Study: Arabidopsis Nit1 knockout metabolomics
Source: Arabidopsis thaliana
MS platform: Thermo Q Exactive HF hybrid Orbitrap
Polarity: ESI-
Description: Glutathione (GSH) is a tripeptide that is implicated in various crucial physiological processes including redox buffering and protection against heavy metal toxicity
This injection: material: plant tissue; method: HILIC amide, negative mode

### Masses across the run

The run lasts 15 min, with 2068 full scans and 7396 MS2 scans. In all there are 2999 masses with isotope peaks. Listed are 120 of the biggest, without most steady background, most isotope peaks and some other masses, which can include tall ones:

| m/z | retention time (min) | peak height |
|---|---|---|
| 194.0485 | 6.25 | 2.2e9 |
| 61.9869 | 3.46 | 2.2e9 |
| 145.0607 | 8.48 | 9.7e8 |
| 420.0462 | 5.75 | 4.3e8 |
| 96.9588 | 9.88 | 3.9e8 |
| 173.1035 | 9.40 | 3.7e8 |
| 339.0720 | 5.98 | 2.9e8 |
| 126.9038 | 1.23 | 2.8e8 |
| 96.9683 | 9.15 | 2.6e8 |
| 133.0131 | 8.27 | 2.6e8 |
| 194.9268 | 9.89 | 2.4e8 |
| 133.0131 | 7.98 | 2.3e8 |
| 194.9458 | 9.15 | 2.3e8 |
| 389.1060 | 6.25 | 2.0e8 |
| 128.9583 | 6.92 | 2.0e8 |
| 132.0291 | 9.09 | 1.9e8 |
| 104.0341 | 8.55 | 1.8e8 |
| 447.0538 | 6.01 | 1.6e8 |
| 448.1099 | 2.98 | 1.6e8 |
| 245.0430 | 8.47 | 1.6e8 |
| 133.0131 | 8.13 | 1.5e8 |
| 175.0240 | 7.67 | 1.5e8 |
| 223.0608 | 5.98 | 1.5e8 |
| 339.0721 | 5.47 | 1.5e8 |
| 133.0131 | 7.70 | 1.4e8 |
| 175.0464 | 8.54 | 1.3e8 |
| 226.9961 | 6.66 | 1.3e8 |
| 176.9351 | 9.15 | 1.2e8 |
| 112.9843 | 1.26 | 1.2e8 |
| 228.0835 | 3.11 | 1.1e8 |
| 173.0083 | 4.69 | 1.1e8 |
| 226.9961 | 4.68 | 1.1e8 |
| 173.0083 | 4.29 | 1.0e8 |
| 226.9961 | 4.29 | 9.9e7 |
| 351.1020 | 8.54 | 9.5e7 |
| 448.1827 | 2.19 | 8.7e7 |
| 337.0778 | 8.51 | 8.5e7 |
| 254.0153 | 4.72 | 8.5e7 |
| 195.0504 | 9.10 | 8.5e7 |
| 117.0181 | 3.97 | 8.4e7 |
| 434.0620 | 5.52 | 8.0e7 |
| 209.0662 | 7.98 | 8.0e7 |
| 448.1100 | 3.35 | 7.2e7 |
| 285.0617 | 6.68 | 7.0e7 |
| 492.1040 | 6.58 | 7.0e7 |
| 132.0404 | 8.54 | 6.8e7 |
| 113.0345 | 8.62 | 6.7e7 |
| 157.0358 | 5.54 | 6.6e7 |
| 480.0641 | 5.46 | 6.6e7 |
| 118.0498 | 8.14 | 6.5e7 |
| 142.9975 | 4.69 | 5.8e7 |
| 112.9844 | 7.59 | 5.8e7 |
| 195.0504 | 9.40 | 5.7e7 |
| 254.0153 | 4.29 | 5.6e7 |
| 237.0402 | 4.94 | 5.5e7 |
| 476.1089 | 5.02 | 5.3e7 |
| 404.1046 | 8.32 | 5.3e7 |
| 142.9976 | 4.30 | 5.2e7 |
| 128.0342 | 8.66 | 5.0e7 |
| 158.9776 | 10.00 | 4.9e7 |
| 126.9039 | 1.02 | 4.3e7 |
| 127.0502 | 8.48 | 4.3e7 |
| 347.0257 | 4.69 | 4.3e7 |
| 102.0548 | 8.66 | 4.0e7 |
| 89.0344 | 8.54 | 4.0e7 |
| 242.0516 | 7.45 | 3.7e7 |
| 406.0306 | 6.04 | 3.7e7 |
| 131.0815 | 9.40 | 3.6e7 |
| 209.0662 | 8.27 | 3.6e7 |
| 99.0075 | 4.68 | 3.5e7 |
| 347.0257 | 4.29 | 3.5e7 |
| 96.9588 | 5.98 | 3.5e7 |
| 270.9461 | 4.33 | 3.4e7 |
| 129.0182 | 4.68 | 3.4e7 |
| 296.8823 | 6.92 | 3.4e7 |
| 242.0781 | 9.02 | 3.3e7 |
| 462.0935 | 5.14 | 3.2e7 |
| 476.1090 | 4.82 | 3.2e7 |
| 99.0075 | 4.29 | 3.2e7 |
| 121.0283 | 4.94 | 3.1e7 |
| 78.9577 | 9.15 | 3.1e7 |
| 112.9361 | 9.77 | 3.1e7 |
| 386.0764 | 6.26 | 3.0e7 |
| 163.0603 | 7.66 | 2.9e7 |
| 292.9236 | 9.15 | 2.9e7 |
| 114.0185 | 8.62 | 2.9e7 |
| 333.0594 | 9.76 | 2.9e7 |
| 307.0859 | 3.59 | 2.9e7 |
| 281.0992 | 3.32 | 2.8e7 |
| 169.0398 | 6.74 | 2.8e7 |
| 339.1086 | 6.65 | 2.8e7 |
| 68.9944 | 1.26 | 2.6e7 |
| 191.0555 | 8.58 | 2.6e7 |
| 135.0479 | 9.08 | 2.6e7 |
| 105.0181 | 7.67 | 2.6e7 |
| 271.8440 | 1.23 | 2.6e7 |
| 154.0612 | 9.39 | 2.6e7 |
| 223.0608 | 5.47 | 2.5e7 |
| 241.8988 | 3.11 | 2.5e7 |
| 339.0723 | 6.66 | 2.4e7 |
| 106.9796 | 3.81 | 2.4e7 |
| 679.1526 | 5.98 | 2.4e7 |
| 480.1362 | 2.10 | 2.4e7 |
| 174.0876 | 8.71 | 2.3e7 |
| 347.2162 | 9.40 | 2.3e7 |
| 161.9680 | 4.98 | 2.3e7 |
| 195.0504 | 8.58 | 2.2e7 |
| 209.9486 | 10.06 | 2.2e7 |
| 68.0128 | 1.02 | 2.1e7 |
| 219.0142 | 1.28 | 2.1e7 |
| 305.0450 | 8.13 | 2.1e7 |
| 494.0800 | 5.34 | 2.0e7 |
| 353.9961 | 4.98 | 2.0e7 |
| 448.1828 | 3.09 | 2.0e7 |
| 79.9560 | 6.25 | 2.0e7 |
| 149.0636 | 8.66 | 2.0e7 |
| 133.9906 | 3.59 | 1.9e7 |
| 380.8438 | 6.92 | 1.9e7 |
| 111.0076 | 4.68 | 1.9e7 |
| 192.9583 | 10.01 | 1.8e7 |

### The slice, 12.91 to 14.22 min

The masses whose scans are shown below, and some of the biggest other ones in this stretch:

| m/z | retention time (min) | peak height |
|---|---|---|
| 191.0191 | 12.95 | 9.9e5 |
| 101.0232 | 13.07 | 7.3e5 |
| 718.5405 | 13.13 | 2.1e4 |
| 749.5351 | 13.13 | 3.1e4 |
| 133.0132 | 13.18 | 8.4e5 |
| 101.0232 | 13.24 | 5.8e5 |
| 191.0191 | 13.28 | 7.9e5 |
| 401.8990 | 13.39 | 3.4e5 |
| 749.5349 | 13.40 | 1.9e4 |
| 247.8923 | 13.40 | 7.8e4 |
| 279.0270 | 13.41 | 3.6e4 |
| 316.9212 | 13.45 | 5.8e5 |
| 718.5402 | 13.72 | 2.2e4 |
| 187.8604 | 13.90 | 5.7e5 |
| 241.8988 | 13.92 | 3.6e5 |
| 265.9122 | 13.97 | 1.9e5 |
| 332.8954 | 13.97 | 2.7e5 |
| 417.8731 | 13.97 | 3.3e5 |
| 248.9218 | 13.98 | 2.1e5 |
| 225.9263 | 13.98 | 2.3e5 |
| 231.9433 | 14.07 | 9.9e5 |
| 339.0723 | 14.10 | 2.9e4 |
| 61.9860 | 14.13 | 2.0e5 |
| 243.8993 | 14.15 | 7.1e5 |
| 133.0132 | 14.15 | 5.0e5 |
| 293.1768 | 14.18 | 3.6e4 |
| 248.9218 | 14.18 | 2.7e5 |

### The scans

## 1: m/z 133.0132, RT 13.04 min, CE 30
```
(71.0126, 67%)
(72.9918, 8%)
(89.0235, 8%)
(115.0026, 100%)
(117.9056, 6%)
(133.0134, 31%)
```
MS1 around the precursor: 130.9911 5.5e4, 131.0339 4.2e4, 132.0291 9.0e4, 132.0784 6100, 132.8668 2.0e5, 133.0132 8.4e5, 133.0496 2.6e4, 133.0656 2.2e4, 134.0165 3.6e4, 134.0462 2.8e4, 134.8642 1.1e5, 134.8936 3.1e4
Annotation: Composition C4H5O5-; not identified further. (p = 0.92)

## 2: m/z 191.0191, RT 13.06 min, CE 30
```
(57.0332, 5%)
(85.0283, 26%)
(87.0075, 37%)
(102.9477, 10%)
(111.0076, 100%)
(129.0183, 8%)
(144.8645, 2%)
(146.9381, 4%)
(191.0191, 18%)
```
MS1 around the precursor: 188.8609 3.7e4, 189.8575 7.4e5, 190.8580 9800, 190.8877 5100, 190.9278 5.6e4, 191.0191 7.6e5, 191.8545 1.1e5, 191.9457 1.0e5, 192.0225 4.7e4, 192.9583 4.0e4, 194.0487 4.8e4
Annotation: Fragment formulas: 111.0076 C5H3O3-, 87.0075 C3H3O3-. Citric acid, C6H8O7, [M-H]-, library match (level 2). SMILES O=C(O)CC(O)(CC(=O)O)C(=O)O Regioisomers cannot be ruled out by MS2.

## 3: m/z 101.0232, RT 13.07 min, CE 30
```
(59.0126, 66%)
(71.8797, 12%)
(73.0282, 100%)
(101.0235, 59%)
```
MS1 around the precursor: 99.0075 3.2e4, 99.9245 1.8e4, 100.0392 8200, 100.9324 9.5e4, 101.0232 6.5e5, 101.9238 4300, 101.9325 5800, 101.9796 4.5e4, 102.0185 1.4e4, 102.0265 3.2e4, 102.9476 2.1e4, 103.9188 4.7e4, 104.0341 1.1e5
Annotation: Composition C4H5O3-; not identified further. (p = 0.90)

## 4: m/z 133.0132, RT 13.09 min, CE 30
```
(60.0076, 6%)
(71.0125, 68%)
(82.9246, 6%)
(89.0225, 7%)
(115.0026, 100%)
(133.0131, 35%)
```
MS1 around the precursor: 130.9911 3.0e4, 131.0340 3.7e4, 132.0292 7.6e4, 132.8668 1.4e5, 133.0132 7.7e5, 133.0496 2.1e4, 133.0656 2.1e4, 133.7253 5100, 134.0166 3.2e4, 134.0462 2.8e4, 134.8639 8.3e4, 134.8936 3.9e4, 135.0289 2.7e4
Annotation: Composition C4H5O5-; not identified further. (p = 0.92)

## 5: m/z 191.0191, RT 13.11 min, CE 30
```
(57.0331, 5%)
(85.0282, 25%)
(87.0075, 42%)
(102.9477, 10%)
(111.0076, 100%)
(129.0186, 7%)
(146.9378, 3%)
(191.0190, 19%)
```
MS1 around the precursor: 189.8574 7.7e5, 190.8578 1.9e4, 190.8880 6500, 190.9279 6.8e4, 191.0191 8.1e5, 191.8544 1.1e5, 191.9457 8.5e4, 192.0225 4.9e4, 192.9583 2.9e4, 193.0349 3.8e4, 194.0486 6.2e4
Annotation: [M-H]- of Citric acid (C6H8O7); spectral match. C(=O)(O)C(O)(CC(=O)O)CC(=O)O

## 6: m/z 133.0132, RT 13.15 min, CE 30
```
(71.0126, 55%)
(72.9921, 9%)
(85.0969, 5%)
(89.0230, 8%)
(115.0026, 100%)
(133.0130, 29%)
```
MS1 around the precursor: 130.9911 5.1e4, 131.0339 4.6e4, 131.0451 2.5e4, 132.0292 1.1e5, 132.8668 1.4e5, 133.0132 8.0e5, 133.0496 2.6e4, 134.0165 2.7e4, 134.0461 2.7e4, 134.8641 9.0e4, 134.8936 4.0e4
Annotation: Peaks explained: 115.0026 C4H3O4-, 89.0230 C3H5O3-, 72.9921 C2HO3-, 71.0126 C3H3O2-. Composition C4H5O5-; not identified further. (p = 0.92)

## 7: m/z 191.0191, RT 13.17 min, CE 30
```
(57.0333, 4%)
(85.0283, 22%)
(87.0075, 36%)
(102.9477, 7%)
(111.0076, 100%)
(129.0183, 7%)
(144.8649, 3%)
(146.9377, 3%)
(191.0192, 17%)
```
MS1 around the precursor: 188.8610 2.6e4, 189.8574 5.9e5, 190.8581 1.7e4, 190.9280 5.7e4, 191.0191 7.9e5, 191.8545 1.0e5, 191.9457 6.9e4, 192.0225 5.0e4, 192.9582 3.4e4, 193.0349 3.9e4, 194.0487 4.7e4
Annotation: [M-H]-, C6H8O7, O=C(O)CC(O)(CC(=O)O)C(=O)O, Citric acid [level 2] Regioisomers cannot be ruled out by MS2.

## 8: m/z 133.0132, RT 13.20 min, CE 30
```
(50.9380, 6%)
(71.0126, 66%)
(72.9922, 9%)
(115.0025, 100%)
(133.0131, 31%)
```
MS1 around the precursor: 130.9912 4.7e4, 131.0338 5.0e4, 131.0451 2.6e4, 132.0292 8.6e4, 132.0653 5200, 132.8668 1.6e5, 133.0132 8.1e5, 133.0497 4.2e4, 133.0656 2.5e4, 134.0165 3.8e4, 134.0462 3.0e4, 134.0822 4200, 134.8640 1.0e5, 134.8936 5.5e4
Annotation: Assigned product ions: 115.0025 C4H3O4-, 72.9922 C2HO3-, 71.0126 C3H3O2-. Composition C4H5O5-; not identified further. (p = 0.92)

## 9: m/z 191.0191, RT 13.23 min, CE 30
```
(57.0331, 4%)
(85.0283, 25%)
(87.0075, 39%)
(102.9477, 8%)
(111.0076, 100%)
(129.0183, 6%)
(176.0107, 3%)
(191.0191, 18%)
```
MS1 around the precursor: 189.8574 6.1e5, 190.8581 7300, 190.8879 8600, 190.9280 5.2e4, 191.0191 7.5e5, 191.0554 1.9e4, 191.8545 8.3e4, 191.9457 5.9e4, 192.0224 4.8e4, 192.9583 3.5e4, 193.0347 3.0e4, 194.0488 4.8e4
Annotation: Putatively Citric acid (C6H8O7, [M-H]-): O=C(O)CC(O)(CC(=O)O)C(=O)O

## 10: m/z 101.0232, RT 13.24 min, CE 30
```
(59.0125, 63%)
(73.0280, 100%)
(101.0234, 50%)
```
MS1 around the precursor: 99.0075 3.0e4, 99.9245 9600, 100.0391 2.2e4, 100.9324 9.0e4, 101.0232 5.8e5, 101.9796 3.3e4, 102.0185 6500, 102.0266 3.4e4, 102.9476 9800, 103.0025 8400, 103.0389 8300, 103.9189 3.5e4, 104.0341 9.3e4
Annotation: Composition C4H5O3-; not identified further. (p = 0.91)

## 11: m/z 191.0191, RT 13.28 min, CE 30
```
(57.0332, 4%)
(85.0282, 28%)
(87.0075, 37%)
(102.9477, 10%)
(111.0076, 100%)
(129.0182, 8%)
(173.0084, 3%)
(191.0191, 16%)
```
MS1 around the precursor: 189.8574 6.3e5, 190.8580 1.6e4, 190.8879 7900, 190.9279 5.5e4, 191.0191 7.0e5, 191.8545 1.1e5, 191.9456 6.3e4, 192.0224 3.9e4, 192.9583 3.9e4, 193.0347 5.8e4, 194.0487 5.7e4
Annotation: Assigned product ions: 111.0076 C5H3O3-, 87.0075 C3H3O3-, 85.0282 C4H5O2-. Citric acid, C6H8O7, [M-H]-, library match (level 2). SMILES O=C(O)CC(O)(CC(=O)O)C(=O)O

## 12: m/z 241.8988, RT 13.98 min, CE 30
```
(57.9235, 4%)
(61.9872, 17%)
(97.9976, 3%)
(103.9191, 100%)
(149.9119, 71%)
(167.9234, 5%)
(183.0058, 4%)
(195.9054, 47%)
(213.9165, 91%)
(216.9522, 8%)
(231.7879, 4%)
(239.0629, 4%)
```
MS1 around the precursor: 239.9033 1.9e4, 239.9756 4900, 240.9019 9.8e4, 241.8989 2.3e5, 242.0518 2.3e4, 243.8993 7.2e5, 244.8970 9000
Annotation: Likely inorganic or metal-containing ion. (p = 0.80)

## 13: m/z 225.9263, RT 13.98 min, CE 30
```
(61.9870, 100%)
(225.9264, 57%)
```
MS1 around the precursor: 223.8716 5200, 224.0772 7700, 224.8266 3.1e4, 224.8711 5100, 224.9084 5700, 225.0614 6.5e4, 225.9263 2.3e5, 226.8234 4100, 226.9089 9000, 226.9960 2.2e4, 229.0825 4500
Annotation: Likely inorganic or metal-containing ion. (p = 0.65)

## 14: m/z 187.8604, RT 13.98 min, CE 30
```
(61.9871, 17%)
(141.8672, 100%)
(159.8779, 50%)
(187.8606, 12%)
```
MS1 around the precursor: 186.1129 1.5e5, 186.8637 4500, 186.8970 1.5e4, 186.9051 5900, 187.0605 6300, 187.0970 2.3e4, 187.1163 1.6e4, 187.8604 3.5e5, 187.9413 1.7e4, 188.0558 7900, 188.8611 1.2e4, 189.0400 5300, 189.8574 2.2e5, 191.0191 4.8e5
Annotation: Likely inorganic or metal-containing ion. (p = 0.80)

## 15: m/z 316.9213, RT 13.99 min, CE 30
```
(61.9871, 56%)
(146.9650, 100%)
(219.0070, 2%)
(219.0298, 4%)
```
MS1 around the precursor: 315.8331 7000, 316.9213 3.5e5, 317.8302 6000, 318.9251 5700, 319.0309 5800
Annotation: Probably not a sample metabolite as such: salt cluster ion, N4O12Na3-. (p = 0.92)

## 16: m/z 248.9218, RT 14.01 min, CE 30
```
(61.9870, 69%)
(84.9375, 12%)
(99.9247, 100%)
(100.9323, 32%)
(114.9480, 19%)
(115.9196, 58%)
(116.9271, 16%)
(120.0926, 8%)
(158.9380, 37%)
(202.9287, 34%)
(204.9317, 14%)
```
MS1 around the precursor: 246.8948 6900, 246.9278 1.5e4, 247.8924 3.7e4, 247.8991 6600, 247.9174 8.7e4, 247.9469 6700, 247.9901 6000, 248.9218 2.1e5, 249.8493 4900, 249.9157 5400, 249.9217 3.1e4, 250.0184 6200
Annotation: Likely inorganic or metal-containing ion. (p = 0.80)

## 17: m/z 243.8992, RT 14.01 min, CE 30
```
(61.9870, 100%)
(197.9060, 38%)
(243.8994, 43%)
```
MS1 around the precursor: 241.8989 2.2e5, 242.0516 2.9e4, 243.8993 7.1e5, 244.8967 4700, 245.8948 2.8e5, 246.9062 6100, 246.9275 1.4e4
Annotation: Likely inorganic or metal-containing ion. A better scan would help confirm this. (p = 0.78)

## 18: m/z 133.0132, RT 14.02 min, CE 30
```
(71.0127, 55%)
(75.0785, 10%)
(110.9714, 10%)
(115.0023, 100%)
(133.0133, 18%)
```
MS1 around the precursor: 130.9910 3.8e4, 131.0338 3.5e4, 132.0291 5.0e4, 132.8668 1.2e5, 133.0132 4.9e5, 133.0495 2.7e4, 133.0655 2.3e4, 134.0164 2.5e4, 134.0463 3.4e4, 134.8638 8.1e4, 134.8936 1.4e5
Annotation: Precursor loses H2O to 115.0023. Ion formula probably C4H5O5-. (p = 0.52)

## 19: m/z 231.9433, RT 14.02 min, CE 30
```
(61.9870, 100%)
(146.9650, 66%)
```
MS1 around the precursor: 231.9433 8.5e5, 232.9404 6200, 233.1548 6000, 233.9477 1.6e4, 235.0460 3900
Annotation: Likely inorganic or metal-containing ion. (p = 0.80)

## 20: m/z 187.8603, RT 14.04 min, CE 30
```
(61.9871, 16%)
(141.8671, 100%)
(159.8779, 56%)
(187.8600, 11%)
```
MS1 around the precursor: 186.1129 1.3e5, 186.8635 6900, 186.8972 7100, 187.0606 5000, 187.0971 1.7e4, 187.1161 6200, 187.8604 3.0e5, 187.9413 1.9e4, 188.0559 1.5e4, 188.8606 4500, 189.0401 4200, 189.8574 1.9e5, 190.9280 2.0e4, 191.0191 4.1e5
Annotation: Likely inorganic or metal-containing ion. (p = 0.80)

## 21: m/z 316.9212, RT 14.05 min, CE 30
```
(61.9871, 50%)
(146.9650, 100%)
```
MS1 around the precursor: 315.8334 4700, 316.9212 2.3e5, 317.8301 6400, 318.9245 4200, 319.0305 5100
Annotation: Likely inorganic or metal-containing ion. (p = 0.65)

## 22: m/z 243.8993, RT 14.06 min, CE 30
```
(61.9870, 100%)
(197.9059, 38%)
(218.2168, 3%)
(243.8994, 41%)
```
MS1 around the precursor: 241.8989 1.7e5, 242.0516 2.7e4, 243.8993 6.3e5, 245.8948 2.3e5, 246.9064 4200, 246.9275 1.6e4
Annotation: Likely inorganic or metal-containing ion. A better scan would help confirm this. (p = 0.78)

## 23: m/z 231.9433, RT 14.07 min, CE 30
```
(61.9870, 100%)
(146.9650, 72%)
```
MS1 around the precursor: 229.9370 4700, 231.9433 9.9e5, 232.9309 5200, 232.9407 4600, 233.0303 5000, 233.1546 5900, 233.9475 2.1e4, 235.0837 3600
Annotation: Probably not a sample metabolite as such: salt cluster ion, N3O9Na2-. (p = 0.97)

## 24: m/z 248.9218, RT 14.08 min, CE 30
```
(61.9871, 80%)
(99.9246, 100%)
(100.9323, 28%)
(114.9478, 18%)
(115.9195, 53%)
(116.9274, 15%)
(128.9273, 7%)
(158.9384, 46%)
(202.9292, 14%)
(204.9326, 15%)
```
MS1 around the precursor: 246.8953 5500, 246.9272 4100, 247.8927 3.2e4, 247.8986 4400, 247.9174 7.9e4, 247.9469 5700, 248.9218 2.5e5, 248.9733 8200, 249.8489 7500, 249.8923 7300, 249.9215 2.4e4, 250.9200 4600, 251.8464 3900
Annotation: Likely inorganic or metal-containing ion. (p = 0.80)

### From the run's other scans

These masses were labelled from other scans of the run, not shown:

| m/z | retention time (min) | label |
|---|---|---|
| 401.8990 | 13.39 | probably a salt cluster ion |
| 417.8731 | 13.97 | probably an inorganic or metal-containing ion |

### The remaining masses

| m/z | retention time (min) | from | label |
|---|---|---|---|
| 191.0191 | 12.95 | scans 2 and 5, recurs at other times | putatively Citric acid, C6H8O7 [M-H]- (perhaps background, or a peak's tail) |
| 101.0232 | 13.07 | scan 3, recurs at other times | C4H5O3- (perhaps background, or a peak's tail) |
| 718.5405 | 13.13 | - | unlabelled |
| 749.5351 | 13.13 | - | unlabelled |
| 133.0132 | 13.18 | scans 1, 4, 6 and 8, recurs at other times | C4H5O5- (perhaps background, or a peak's tail) |
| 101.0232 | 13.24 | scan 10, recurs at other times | C4H5O3- (perhaps background, or a peak's tail) |
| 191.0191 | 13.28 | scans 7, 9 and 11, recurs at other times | putatively Citric acid, C6H8O7 [M-H]- (perhaps background, or a peak's tail) |
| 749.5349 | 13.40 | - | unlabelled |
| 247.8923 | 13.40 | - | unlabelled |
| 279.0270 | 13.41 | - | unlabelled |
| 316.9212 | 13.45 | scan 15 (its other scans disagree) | probably a salt cluster ion |
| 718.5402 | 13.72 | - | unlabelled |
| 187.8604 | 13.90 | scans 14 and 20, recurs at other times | probably an inorganic or metal-containing ion (perhaps background, or a peak's tail) |
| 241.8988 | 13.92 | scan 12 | probably an inorganic or metal-containing ion |
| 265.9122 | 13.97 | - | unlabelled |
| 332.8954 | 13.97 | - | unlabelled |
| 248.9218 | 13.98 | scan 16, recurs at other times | probably an inorganic or metal-containing ion (perhaps background, or a peak's tail) |
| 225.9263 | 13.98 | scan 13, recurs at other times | probably an inorganic or metal-containing ion (perhaps background, or a peak's tail) |
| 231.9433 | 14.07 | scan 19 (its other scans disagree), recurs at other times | probably an inorganic or metal-containing ion (perhaps background, or a peak's tail) |
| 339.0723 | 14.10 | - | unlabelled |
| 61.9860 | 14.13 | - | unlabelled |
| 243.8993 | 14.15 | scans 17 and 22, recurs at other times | probably an inorganic or metal-containing ion (perhaps background, or a peak's tail) |
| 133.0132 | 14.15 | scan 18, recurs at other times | tentatively C4H5O5- (perhaps background, or a peak's tail) |
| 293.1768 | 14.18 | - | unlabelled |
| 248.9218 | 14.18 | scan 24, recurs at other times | probably an inorganic or metal-containing ion (perhaps background, or a peak's tail) |